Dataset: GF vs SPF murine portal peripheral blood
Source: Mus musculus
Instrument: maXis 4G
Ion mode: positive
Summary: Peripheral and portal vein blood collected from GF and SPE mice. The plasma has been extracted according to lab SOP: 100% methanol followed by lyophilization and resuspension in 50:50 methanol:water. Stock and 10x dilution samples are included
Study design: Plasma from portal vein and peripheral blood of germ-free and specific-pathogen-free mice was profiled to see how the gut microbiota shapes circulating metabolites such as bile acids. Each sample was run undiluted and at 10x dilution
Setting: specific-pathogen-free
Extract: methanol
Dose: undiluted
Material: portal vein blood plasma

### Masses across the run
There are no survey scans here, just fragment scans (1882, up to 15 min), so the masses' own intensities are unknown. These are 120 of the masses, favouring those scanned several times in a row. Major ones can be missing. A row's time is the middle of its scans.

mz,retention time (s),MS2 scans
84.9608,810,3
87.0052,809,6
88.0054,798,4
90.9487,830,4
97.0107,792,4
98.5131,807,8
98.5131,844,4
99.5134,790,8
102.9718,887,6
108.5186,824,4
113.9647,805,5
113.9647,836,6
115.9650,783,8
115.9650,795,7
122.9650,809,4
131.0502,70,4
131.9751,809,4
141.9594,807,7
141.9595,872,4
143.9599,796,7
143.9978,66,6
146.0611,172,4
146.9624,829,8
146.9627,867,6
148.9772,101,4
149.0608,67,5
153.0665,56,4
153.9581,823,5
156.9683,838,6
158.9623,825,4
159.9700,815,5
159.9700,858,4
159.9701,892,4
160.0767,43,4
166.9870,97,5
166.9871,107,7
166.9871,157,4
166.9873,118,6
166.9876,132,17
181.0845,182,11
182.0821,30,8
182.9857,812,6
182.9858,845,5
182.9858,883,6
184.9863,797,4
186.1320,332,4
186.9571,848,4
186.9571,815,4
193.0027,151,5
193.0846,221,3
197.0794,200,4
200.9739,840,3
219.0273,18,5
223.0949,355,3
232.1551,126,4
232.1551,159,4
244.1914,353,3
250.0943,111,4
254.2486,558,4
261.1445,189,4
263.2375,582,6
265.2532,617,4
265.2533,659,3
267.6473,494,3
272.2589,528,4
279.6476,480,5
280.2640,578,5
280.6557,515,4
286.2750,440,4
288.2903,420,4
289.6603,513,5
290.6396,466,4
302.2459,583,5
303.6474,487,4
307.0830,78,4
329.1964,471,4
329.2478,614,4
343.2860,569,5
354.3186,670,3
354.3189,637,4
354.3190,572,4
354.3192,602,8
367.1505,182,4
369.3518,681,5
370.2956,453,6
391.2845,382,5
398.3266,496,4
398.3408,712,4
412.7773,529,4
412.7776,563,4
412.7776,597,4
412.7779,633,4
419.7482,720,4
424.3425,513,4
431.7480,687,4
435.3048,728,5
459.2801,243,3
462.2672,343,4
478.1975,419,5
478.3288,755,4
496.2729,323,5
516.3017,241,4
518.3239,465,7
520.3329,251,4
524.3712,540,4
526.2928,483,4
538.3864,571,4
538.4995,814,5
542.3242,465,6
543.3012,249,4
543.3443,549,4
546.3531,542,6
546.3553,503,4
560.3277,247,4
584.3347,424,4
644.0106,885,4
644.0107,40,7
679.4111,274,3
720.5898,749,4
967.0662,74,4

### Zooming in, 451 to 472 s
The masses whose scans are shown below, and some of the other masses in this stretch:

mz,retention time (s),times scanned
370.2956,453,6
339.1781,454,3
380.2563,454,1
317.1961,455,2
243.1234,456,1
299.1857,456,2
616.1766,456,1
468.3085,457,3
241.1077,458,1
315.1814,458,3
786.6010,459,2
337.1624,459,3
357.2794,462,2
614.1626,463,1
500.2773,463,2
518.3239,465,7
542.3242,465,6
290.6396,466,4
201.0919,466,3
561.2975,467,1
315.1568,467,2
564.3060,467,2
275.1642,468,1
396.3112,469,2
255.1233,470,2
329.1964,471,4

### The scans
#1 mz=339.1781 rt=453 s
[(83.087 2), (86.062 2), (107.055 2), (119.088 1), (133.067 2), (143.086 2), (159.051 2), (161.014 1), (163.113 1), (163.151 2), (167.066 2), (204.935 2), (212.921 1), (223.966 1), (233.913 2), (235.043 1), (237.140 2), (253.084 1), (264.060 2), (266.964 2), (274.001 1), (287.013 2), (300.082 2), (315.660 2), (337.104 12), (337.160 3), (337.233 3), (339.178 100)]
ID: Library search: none. Formula: undetermined. Low-mass fragments fit 163.113 C11H15O+, 143.086 C11H11+, 83.087 C6H11+.

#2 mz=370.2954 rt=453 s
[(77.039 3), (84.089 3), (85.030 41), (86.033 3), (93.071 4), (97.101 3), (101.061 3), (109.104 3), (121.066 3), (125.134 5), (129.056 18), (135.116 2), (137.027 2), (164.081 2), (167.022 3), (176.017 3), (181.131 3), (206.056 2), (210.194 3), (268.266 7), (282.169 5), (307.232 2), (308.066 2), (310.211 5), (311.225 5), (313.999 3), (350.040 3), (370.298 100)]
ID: [M+H]+ of CAR 14:1, C21H39NO4 (rule-based lipid annotation). Double-bond position and branching are not determined.
Fragment ions: 370.298 = C21H40NO4+ (precursor); 129.056 = C6H9O3+; 125.134 = C9H17+; 121.066 = C8H9O+; 101.061 = C5H9O2+; 97.101 = C7H13+; 93.071 = C7H9+; 85.030 = C4H5O2+; 77.039 = C6H5+

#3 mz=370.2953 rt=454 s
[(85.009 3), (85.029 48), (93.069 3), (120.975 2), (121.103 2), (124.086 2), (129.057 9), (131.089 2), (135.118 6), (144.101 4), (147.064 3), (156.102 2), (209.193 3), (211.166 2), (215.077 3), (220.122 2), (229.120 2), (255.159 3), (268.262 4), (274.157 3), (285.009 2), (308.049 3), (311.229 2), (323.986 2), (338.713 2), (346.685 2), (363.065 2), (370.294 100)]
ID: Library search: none. Formula: undetermined. Low-mass fragments fit 135.118 C10H15+, 85.029 C4H5O2+.

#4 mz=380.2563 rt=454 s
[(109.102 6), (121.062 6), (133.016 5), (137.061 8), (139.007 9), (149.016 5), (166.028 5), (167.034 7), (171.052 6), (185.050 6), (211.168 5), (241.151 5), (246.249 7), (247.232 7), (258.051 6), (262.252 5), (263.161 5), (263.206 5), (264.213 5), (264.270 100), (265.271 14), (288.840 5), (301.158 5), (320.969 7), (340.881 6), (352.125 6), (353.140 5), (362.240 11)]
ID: Ion formula C18H39NO5P+; adduct and structure open. Some main peaks are unassigned, so the spectrum may be mixed.

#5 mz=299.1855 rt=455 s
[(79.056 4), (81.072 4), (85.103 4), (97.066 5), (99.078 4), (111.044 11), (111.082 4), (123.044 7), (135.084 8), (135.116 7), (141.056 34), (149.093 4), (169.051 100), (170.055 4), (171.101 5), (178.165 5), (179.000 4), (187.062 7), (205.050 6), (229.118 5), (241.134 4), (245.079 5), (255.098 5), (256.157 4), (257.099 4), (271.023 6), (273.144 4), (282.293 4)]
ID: C16H27O5+; most likely C16H26O5 as [M+H]+. No structure assigned.
Fragment ions: 187.062 = C8H11O5+; 169.051 = C8H9O4+; 141.056 = C7H9O3+; 123.044 = C7H7O2+; 111.044 = C6H7O2+; 97.066 = C6H9O+

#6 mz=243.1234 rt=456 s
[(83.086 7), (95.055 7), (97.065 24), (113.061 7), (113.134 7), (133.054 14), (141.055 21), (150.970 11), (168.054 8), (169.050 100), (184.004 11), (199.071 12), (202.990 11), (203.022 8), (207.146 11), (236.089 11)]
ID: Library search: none. Formula candidates: C12H19O5+, score 0.20. Low-mass fragments fit 83.086 C6H11+.

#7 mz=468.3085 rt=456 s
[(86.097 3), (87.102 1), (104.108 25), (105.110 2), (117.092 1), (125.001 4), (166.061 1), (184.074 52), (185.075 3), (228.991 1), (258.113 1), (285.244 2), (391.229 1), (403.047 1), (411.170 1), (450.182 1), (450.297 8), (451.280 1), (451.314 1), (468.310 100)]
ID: lysophosphatidylcholine; LPC 14:0; C22H46NO7P; [M+H]+.
Fragment ions: 468.310 = C22H47NO7P+ (precursor); 285.244 = C17H33O3+; 184.074 = C5H15NO4P+; 125.001 = C2H6O4P+; 104.108 = C5H14NO+; 86.097 = C5H12N+

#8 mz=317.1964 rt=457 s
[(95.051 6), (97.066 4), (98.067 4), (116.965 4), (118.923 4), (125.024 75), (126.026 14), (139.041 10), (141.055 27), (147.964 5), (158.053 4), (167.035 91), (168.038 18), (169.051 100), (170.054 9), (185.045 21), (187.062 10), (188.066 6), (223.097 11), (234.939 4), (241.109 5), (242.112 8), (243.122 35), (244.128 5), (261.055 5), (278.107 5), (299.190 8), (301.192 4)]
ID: Tentative composition C16H29O6+.
Fragment ions: 187.062 = C8H11O5+; 169.051 = C8H9O4+; 167.035 = C8H7O4+; 141.055 = C7H9O3+; 139.041 = C7H7O3+; 125.024 = C6H5O3+

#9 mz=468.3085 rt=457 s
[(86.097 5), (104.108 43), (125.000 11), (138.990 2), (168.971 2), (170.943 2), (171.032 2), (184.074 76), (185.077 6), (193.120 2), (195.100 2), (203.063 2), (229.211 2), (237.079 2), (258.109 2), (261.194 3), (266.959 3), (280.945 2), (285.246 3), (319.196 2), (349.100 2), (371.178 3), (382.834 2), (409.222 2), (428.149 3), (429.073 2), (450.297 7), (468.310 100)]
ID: Level 3: LPC 14:0 | C22H46NO7P | [M+H]+.
Fragment ions: 468.310 = C22H47NO7P+ (precursor); 184.074 = C5H15NO4P+; 104.108 = C5H14NO+; 86.097 = C5H12N+

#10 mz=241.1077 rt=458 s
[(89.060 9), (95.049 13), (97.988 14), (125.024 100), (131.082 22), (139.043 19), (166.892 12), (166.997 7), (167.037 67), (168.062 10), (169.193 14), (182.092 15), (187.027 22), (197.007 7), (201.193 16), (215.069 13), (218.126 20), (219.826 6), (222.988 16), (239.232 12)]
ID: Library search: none. Formula: undetermined. Mass differences fit C6H10O4 to 95.049. Low-mass fragments fit 125.024 C6H5O3+, 95.049 C6H7O+, 89.060 C4H9O2+.

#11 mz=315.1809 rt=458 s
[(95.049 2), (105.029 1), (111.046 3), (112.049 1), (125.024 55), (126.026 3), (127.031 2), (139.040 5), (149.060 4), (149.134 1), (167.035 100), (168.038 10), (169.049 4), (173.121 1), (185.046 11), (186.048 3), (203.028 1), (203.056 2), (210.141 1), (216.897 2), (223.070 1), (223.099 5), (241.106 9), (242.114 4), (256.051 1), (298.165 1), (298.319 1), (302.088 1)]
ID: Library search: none. Formula candidates: C16H27O6+, score 0.29. Low-mass fragments fit 139.040 C7H7O3+, 125.024 C6H5O3+.

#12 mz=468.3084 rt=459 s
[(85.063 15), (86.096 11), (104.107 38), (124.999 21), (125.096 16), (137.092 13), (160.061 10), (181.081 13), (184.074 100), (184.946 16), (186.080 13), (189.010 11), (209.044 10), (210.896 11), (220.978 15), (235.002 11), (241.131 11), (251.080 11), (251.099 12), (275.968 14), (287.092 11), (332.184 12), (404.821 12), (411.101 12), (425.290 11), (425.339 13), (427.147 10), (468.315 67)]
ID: lysophosphatidylcholine; LPC 14:0; C22H46NO7P; [M+H]+.
Fragment ions: 468.315 = C22H47NO7P+ (precursor); 332.184 = C12H31NO7P+; 184.074 = C5H15NO4P+; 160.061 = C6H10NO4+; 86.096 = C5H12N+

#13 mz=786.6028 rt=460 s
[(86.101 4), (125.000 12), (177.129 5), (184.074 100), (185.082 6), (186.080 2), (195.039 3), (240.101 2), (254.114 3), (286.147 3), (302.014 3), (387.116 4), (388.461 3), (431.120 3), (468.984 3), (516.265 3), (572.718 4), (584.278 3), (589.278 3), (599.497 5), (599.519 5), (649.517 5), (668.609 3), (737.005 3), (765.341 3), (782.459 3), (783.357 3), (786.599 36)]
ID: phosphatidylcholine; PC 36:2; C44H84NO8P; [M+H]+. Sum composition; the individual chains are not resolved.
Fragment ions: 786.599 = C44H85NO8P+ (precursor); 599.519 = C36H72O4P+; 185.082 = C9H13O4+; 184.074 = C5H15NO4P+; 177.129 = C12H17O+; 125.000 = C2H6O4P+

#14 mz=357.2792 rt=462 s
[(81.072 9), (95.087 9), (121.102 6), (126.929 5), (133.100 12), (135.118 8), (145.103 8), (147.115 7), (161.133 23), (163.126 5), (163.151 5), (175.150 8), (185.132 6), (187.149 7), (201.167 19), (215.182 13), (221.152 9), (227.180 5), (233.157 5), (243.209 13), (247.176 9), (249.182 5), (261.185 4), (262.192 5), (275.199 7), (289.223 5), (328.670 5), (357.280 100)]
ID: Ion formula C24H37O2+; adduct and structure open.

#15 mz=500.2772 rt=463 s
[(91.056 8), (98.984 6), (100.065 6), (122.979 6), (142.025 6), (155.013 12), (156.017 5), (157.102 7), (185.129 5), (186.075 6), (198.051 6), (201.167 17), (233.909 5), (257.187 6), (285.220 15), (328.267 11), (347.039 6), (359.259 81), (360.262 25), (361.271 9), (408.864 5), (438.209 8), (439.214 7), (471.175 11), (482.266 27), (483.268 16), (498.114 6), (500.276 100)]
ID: LPE 20:5, C25H42NO7P, [M+H]+; lysophosphatidylethanolamine by its class-specific fragments.
Fragment ions: 500.276 = C25H43NO7P+ (precursor); 157.102 = C12H13+; 98.984 = H4O4P+

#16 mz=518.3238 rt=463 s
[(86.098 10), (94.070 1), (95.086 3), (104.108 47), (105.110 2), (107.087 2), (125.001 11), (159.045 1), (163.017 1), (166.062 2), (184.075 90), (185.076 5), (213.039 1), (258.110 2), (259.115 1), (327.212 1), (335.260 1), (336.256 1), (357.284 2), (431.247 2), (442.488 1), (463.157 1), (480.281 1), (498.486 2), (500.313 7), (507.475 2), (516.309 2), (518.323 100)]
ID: Lipid: LPC 18:3 (C26H48NO7P, [M+H]+).
Fragment ions: 518.323 = C26H49NO7P+ (precursor); 184.075 = C5H15NO4P+; 125.001 = C2H6O4P+; 104.108 = C5H14NO+

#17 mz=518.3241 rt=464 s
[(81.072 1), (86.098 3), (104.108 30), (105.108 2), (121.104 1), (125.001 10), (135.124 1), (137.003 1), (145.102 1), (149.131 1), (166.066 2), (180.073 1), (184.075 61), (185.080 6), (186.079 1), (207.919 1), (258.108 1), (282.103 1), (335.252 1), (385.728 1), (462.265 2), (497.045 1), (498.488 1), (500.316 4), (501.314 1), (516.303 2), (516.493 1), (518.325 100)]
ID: Lipid: LPC 18:3 (C26H48NO7P, [M+H]+).
Fragment ions: 518.325 = C26H49NO7P+ (precursor); 500.316 = C26H47NO6P+ loss of H2O; 184.075 = C5H15NO4P+; 125.001 = C2H6O4P+; 104.108 = C5H14NO+; 86.098 = C5H12N+

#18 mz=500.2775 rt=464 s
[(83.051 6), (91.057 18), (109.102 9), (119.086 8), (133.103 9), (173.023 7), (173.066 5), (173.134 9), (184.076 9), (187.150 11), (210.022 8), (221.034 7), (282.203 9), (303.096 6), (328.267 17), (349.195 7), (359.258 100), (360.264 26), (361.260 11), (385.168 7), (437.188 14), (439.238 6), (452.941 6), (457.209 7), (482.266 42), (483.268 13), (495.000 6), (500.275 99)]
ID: Level 4: C25H43NO7P+.
Fragment ions: 500.275 = C25H43NO7P+ (precursor); 349.195 = C20H30O3P+; 187.150 = C14H19+; 173.134 = C13H17+; 119.086 = C9H11+; 109.102 = C8H13+

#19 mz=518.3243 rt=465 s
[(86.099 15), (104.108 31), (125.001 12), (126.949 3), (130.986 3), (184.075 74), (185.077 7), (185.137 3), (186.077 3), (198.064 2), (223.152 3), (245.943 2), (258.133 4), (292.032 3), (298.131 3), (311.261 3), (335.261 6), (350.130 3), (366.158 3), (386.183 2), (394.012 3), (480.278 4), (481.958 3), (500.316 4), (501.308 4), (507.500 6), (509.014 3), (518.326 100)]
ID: Lipid: LPC 18:3 (C26H48NO7P, [M+H]+).
Fragment ions: 518.326 = C26H49NO7P+ (precursor); 500.316 = C26H47NO6P+ loss of H2O; 335.261 = C21H35O3+; 184.075 = C5H15NO4P+; 125.001 = C2H6O4P+; 104.108 = C5H14NO+

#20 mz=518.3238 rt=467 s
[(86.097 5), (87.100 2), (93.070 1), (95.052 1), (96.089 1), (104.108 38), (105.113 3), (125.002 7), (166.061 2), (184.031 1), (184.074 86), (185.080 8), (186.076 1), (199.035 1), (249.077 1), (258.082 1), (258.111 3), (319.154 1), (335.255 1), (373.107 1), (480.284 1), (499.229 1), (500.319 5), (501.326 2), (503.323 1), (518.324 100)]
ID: Level 3: LPC 18:3 | C26H48NO7P | [M+H]+.
Fragment ions: 518.324 = C26H49NO7P+ (precursor); 184.074 = C5H15NO4P+; 104.108 = C5H14NO+; 86.097 = C5H12N+

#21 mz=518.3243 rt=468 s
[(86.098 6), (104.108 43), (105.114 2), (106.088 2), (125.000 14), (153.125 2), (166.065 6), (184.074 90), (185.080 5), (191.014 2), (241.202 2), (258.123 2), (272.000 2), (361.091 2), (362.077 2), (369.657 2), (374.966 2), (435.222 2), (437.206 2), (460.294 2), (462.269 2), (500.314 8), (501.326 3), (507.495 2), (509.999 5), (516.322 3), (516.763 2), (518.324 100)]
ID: lysophosphatidylcholine; LPC 18:3; C26H48NO7P; [M+H]+.
Fragment ions: 518.324 = C26H49NO7P+ (precursor); 184.074 = C5H15NO4P+; 166.065 = C5H13NO3P+; 125.000 = C2H6O4P+; 104.108 = C5H14NO+

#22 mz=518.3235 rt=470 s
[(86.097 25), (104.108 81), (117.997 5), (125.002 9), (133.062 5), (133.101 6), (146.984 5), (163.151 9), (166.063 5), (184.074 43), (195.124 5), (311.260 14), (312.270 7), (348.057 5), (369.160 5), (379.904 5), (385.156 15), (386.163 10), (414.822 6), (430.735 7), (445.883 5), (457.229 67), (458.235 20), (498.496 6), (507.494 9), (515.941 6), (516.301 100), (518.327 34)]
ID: C26H49NO7P+; most likely C26H48NO7P as [M+H]+. No structure assigned.

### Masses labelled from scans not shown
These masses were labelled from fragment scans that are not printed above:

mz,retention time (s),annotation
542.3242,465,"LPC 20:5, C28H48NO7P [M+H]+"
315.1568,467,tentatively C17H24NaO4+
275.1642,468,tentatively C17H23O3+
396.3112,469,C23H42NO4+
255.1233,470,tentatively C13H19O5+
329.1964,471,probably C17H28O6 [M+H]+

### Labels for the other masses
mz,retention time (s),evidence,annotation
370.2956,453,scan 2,"CAR 14:1, C21H39NO4 [M+H]+"
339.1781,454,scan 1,not assigned
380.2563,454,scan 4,probably C18H39NO5P+ (the spectrum may be mixed)
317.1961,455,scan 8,tentatively C16H29O6+
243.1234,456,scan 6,not assigned
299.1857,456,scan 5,probably C16H26O5 [M+H]+
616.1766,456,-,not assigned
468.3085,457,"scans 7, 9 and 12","LPC 14:0, C22H46NO7P [M+H]+"
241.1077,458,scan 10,not assigned
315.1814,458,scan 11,not assigned
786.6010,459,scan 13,"PC 36:2, C44H84NO8P [M+H]+"
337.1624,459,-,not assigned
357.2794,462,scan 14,probably C24H37O2+
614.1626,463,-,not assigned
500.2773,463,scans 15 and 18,"LPE 20:5, C25H42NO7P [M+H]+"
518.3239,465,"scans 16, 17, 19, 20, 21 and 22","LPC 18:3, C26H48NO7P [M+H]+"
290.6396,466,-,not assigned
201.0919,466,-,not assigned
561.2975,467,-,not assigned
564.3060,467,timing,probably [M+Na]+ of the molecule that gives 542.3242 (LPC 20:5)

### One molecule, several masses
- At 465 s, 2 masses probably come from one molecule, LPC 20:5 (C28H48NO7P): 542.3242 [M+H]+ and 564.3060 [M+Na]+.